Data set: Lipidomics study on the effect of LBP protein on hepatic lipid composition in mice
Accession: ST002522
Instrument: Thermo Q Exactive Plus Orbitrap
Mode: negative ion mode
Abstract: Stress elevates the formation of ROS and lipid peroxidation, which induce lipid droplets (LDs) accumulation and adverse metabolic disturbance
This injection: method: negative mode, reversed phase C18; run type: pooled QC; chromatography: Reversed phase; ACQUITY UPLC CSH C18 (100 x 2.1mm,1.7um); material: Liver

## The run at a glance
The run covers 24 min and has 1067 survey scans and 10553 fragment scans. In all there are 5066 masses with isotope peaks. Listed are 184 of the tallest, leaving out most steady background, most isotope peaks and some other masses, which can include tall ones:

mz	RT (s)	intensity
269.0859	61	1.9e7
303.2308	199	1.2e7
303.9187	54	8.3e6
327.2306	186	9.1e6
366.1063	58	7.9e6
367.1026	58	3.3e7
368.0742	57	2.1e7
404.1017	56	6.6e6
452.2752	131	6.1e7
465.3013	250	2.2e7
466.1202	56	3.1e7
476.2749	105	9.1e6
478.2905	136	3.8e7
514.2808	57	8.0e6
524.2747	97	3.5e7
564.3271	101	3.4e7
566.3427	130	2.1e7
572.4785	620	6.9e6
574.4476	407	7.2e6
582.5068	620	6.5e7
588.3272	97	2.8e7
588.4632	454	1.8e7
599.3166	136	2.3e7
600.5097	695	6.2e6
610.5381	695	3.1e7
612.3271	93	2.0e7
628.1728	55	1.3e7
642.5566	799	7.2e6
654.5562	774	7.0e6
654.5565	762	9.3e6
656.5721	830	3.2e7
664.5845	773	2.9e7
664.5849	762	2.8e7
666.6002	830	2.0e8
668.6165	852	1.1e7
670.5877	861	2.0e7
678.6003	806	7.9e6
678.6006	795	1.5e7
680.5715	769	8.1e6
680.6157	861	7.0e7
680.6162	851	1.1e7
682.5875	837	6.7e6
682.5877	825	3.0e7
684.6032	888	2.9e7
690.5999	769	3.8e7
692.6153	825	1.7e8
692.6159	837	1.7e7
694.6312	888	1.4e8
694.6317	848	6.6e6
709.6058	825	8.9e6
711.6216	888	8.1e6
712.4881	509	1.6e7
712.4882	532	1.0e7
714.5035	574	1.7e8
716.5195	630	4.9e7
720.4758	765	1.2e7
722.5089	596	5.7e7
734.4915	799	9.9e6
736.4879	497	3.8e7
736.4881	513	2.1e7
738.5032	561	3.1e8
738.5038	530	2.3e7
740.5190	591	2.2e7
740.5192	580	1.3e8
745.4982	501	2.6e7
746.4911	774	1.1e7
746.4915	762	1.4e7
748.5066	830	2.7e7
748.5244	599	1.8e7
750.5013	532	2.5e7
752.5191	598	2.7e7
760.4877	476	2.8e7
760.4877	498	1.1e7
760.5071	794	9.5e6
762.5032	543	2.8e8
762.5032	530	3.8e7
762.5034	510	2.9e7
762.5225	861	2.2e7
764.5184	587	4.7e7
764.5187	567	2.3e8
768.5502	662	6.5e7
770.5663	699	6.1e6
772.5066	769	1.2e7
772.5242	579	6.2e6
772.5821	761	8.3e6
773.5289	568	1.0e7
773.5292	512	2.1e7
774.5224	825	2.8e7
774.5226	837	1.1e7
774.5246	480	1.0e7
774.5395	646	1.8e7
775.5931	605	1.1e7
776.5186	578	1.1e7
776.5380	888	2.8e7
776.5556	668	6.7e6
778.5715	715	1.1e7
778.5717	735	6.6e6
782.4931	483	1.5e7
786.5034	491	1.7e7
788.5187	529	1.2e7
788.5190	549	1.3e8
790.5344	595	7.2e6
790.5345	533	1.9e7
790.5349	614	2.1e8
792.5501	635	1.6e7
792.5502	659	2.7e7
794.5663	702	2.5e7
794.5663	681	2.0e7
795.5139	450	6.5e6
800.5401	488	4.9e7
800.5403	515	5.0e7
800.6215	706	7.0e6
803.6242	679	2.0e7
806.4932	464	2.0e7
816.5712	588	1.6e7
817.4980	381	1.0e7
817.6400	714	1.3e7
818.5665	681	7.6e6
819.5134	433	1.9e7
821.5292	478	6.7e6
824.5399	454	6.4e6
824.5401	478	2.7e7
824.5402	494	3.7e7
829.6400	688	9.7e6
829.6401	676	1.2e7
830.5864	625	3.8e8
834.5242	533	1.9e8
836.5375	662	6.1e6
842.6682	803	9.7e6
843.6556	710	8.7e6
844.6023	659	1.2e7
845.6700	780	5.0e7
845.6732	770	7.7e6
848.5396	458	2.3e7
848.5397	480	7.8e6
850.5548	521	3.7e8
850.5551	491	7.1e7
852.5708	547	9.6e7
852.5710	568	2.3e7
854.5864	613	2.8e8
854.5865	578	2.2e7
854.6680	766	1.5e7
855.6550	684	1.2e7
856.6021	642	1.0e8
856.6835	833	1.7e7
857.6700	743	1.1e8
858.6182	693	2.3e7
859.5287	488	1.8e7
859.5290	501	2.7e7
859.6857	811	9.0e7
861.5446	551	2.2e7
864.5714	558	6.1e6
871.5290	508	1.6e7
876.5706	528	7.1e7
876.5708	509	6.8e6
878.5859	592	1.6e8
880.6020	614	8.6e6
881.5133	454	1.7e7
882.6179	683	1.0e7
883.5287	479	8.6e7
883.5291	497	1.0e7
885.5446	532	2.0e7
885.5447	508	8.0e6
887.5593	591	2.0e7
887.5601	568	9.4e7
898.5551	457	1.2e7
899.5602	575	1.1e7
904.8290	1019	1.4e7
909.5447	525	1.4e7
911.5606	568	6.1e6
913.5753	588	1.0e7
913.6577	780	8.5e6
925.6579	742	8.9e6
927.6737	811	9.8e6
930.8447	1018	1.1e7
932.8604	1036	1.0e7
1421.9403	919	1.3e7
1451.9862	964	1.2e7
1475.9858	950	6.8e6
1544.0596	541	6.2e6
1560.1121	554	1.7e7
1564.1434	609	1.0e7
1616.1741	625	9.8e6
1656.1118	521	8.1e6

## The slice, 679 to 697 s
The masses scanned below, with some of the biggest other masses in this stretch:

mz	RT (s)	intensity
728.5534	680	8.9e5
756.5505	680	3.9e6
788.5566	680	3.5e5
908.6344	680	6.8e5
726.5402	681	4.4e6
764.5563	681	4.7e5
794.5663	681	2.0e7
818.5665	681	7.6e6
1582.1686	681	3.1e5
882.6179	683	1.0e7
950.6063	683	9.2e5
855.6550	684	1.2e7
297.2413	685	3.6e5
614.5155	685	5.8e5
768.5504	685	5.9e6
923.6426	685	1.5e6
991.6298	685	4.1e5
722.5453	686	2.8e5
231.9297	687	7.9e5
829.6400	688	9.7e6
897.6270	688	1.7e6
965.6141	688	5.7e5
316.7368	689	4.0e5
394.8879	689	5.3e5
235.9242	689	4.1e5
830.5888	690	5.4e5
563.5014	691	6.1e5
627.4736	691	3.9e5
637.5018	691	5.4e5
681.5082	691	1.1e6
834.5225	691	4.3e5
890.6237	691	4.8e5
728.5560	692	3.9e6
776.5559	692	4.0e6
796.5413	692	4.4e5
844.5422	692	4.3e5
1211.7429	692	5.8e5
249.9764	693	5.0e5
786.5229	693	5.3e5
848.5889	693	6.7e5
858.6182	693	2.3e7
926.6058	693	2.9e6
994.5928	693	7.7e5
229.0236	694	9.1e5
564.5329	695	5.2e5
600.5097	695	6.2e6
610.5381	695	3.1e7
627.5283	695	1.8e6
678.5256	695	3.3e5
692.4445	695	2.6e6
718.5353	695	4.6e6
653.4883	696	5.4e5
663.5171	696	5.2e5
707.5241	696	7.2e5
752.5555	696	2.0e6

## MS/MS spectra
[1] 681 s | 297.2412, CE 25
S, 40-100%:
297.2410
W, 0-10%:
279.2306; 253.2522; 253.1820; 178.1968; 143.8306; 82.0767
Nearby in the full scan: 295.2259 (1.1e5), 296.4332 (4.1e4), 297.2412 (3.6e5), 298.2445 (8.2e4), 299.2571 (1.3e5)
Tentative composition C18H33O3-.

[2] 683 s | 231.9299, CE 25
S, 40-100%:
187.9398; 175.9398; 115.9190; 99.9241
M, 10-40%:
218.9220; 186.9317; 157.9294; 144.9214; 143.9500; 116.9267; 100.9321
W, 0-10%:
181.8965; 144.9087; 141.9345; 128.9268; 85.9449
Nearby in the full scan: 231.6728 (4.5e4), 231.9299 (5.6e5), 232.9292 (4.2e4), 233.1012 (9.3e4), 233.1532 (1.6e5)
Reads as inorganic or metal-containing ion.

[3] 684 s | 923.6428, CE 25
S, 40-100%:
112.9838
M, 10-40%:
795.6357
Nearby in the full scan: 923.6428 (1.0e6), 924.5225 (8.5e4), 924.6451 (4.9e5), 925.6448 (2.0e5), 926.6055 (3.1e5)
Tentative composition C49H93N2NaO10P-. Another ion of the same compound would help confirm this.
Peak assignments: 112.9838 C2H2NaO4-

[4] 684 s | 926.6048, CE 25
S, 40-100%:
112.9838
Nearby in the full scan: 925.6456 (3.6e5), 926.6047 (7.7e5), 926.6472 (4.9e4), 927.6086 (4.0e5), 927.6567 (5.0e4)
Tentative composition C48H90NNaO12P-. Another ion of the same compound would help confirm this.
Peak assignments: 112.9838 C2H2NaO4-

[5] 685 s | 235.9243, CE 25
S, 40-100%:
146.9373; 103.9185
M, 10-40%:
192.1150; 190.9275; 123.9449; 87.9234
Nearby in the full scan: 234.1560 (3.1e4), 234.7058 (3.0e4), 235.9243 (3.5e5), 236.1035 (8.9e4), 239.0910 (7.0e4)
Reads as inorganic or metal-containing ion.

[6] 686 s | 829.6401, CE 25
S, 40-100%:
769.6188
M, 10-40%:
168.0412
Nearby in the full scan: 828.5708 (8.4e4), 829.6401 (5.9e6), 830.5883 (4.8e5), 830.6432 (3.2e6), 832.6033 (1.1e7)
[M+HCOO]- of SM 40:2;O2, C45H89N2O6P.
Peak assignments: 168.0412 C4H11NO4P-; 769.6188 C44H86N2O6P- (C2H4O2 lost)

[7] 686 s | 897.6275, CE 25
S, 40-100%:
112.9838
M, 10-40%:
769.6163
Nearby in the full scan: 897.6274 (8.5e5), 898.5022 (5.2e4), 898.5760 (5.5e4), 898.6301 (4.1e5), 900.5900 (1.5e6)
Elutes with scan 6, and together they fit one molecule, C45H89N2O6P, as [M+HCOO]- there and [M+HCOO+HCOONa]- here. That would make the ion C47H91N2NaO10P-.
Peak assignments: 112.9838 C2H2NaO4-

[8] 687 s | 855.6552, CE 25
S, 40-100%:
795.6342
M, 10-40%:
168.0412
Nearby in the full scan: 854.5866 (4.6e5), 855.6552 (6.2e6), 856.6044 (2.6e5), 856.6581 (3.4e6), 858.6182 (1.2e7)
SM 42:3;O2, C47H91N2O6P, [M+HCOO]-; sphingomyelin by its class-specific fragments.
Peak assignments: 168.0412 C4H11NO4P-; 795.6342 C46H88N2O6P- (C2H4O2 lost)

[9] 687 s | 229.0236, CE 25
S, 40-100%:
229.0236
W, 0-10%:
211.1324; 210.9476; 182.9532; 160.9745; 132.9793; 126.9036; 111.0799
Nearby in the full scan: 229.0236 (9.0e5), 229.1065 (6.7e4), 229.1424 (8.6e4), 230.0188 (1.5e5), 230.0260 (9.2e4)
Reads as inorganic or metal-containing ion.

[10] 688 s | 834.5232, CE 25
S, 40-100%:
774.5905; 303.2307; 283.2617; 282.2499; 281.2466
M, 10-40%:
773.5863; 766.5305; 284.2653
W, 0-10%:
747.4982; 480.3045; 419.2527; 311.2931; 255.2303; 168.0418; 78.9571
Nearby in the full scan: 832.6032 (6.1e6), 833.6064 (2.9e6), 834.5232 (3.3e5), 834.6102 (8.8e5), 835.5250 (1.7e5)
Probably PS 40:6, C46H78NO10P, as [M-H]-. The spectrum may be mixed.
Peak assignments: 168.0418 C4H11NO4P-; 255.2303 C16H31O2-; 281.2466 C18H33O2-; 283.2617 C18H35O2-; 303.2307 C20H31O2-; 311.2931 C20H39O2-; 419.2527 C21H40O6P-; 480.3045 C23H47NO7P-

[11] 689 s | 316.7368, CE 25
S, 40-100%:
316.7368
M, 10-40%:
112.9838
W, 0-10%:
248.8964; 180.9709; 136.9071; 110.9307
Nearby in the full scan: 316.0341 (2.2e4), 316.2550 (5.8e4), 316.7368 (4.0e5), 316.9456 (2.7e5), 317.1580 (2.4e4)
Reads as inorganic or metal-containing ion.

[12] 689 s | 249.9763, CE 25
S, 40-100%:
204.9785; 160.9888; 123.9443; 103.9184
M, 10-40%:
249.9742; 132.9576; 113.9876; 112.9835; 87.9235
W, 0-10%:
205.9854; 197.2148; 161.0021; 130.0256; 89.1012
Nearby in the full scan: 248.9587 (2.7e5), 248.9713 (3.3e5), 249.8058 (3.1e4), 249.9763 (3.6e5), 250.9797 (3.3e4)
Reads as inorganic or metal-containing ion.

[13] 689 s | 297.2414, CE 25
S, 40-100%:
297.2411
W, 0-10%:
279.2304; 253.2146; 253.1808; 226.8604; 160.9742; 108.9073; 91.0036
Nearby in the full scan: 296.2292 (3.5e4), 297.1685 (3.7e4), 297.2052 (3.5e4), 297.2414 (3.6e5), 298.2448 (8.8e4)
Tentative composition C18H33O3-.

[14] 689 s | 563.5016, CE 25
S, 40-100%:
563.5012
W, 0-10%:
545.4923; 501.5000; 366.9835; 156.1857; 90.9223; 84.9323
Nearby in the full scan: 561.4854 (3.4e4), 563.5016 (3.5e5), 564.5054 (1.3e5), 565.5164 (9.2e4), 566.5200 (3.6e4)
Ion formula C36H67O4-; adduct and structure open.

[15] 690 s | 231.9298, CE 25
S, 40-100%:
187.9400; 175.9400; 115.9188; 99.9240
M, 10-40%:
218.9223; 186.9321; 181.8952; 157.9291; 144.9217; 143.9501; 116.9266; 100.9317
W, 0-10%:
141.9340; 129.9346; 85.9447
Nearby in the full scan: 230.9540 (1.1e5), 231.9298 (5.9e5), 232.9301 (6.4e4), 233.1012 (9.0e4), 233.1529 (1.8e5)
Reads as inorganic or metal-containing ion.

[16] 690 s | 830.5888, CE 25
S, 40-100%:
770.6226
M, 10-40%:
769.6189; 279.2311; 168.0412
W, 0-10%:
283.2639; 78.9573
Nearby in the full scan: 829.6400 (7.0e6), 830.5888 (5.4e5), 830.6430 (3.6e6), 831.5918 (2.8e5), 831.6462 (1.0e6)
Ion formula C45H85NO10P-; adduct and structure open. A better scan would help confirm this. The spectrum may be mixed.

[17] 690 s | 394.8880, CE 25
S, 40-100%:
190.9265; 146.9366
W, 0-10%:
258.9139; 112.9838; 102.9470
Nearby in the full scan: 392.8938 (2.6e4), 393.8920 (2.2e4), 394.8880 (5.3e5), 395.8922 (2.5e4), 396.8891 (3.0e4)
Reads as inorganic or metal-containing ion.

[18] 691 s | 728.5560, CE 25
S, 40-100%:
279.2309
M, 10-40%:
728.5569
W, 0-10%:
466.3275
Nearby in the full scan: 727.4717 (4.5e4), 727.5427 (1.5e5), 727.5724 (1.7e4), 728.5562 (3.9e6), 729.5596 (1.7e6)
A weak lead: PE O-36:2, C41H80NO7P, [M-H]-.
Peak assignments: 279.2309 C18H31O2-; 466.3275 C23H49NO6P-; 728.5569 precursor

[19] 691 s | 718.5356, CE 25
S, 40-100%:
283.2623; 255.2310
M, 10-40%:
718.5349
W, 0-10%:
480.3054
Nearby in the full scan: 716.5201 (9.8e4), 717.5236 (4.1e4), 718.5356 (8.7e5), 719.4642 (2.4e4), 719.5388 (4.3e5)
[M-H]- of PE 16:0_18:0, C39H78NO8P (rule-based lipid annotation).
Peak assignments: 255.2310 C16H31O2-; 283.2623 C18H35O2-; 480.3054 C23H47NO7P-; 718.5349 precursor

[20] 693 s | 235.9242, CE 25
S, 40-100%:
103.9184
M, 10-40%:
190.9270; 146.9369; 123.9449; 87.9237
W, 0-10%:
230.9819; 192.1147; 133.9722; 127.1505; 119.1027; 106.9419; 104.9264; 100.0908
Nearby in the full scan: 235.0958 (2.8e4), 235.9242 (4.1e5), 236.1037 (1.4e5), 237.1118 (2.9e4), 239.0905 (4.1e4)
Reads as inorganic or metal-containing ion.

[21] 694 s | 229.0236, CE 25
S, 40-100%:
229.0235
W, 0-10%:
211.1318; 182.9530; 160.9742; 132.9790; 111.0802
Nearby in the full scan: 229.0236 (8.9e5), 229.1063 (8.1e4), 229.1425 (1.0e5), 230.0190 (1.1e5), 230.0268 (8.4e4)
Reads as inorganic or metal-containing ion. A better scan would help confirm this.

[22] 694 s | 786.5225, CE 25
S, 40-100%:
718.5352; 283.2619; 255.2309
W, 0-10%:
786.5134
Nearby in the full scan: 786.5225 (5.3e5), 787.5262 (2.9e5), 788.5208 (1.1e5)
Comes out with scan 19, and the two masses fit one molecule, C39H78NO8P, as [M-H]- there and [M-H+HCOONa]- here. The ion is then C40H78NNaO10P-.
Peak assignments: 255.2309 C16H31O2-; 283.2619 C18H35O2-; 718.5352 C39H77NO8P- (CHNaO2 lost); 786.5134 precursor

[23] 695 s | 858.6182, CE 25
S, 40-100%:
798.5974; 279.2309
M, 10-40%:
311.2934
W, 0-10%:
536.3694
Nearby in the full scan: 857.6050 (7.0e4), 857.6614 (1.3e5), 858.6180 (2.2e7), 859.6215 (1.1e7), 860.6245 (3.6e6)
Fragments are those of a phosphatidylcholine. Mass fits PC 18:2_20:0, C46H88NO8P, as [M+HCOO]-.
Peak assignments: 279.2309 C18H31O2-; 311.2934 C20H39O2-; 536.3694 C27H55NO7P-; 798.5974 C45H85NO8P- (C2H4O2 lost)

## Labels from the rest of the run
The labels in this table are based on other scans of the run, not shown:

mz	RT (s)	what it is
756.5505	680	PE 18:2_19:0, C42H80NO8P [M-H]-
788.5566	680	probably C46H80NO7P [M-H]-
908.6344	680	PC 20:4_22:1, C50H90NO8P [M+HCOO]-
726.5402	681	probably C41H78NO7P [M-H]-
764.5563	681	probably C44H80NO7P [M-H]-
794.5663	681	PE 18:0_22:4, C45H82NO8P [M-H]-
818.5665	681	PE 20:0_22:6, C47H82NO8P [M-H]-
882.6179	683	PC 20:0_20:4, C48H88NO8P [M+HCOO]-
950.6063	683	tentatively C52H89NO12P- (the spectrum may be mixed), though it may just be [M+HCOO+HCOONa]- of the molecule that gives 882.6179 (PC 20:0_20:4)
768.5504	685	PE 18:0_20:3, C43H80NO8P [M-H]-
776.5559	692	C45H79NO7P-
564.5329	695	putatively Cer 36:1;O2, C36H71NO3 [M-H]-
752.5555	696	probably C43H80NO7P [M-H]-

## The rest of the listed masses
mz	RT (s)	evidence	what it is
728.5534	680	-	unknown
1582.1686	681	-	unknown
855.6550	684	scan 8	SM 42:3;O2, C47H91N2O6P [M+HCOO]-
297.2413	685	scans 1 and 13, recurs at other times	tentatively C18H33O3- (perhaps background, or a peak's tail)
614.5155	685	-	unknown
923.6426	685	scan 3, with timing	probably [M+HCOO+HCOONa]- of the molecule that gives 855.6550 (SM 42:3;O2)
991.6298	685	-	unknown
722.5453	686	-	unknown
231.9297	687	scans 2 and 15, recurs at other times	probably an inorganic or metal-containing ion (perhaps background, or a peak's tail)
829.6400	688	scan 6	SM 40:2;O2, C45H89N2O6P [M+HCOO]-
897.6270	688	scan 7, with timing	probably [M+HCOO+HCOONa]- of the molecule that gives 829.6400 (SM 40:2;O2)
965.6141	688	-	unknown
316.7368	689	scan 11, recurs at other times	probably an inorganic or metal-containing ion (perhaps background, or a peak's tail)
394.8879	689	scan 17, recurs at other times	probably an inorganic or metal-containing ion (perhaps background, or a peak's tail)
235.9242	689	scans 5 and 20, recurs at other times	probably an inorganic or metal-containing ion (perhaps background, or a peak's tail)
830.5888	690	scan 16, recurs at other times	probably C45H85NO10P- (the spectrum may be mixed) (perhaps background, or a peak's tail)
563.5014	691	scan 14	probably C36H67O4-
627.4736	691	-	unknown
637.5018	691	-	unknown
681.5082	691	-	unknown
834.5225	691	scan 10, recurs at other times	likely PS 40:6, C46H78NO10P [M-H]- (the spectrum may be mixed) (perhaps background, or a peak's tail)
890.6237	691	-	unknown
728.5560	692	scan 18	tentatively PE O-36:2, C41H80NO7P [M-H]-
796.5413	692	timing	probably [M-H+HCOONa]- of the molecule that gives 728.5560 (tentatively PE O-36:2)
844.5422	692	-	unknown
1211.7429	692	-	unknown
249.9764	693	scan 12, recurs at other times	probably an inorganic or metal-containing ion (perhaps background, or a peak's tail)
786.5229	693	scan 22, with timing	probably [M-H+HCOONa]- of the molecule that gives 718.5353 (PE 16:0_18:0)
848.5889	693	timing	probably [M+Cl]- of the molecule that gives 858.6182 (PC 18:2_20:0)
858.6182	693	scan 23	PC 18:2_20:0, C46H88NO8P [M+HCOO]-
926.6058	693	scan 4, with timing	probably [M+HCOO+HCOONa]- of the molecule that gives 858.6182 (PC 18:2_20:0)
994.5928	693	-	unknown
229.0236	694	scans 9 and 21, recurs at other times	probably an inorganic or metal-containing ion (perhaps background, or a peak's tail)
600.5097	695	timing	probably [M+Cl]- of the molecule that gives 564.5329 (putatively Cer 36:1;O2)
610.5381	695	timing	probably [M+HCOO]- of the molecule that gives 564.5329 (putatively Cer 36:1;O2)
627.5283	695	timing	probably [M+NO3]- of the molecule that gives 564.5329 (putatively Cer 36:1;O2)
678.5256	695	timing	probably [M+CF3COO]- of the molecule that gives 564.5329 (putatively Cer 36:1;O2)
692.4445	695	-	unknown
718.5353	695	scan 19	PE 16:0_18:0, C39H78NO8P [M-H]-
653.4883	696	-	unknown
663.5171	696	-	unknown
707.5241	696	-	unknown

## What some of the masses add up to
- At 684 s, 2 masses probably come from one molecule, SM 42:3;O2 (C47H91N2O6P): 855.6550 [M+HCOO]- and 923.6426 [M+HCOO+HCOONa]-.
- At 688 s, 2 masses probably come from one molecule, SM 40:2;O2 (C45H89N2O6P): 829.6400 [M+HCOO]- and 897.6270 [M+HCOO+HCOONa]-.
- At 692 s, 2 masses probably come from one molecule, tentatively PE O-36:2 (C41H80NO7P): 728.5560 [M-H]- and 796.5413 [M-H+HCOONa]-.
- At 693 s, 3 masses probably come from one molecule, PC 18:2_20:0 (C46H88NO8P): 858.6182 [M+HCOO]-, 848.5889 [M+Cl]- and 926.6058 [M+HCOO+HCOONa]-.
- At 695 s, 2 masses probably come from one molecule, PE 16:0_18:0 (C39H78NO8P): 718.5353 [M-H]- and 786.5229 [M-H+HCOONa]-.
- At 695 s, 5 masses probably come from one molecule, putatively Cer 36:1;O2 (C36H71NO3): 564.5329 [M-H]-, 610.5381 [M+HCOO]-, 600.5097 [M+Cl]-, 627.5283 [M+NO3]- and 678.5256 [M+CF3COO]-.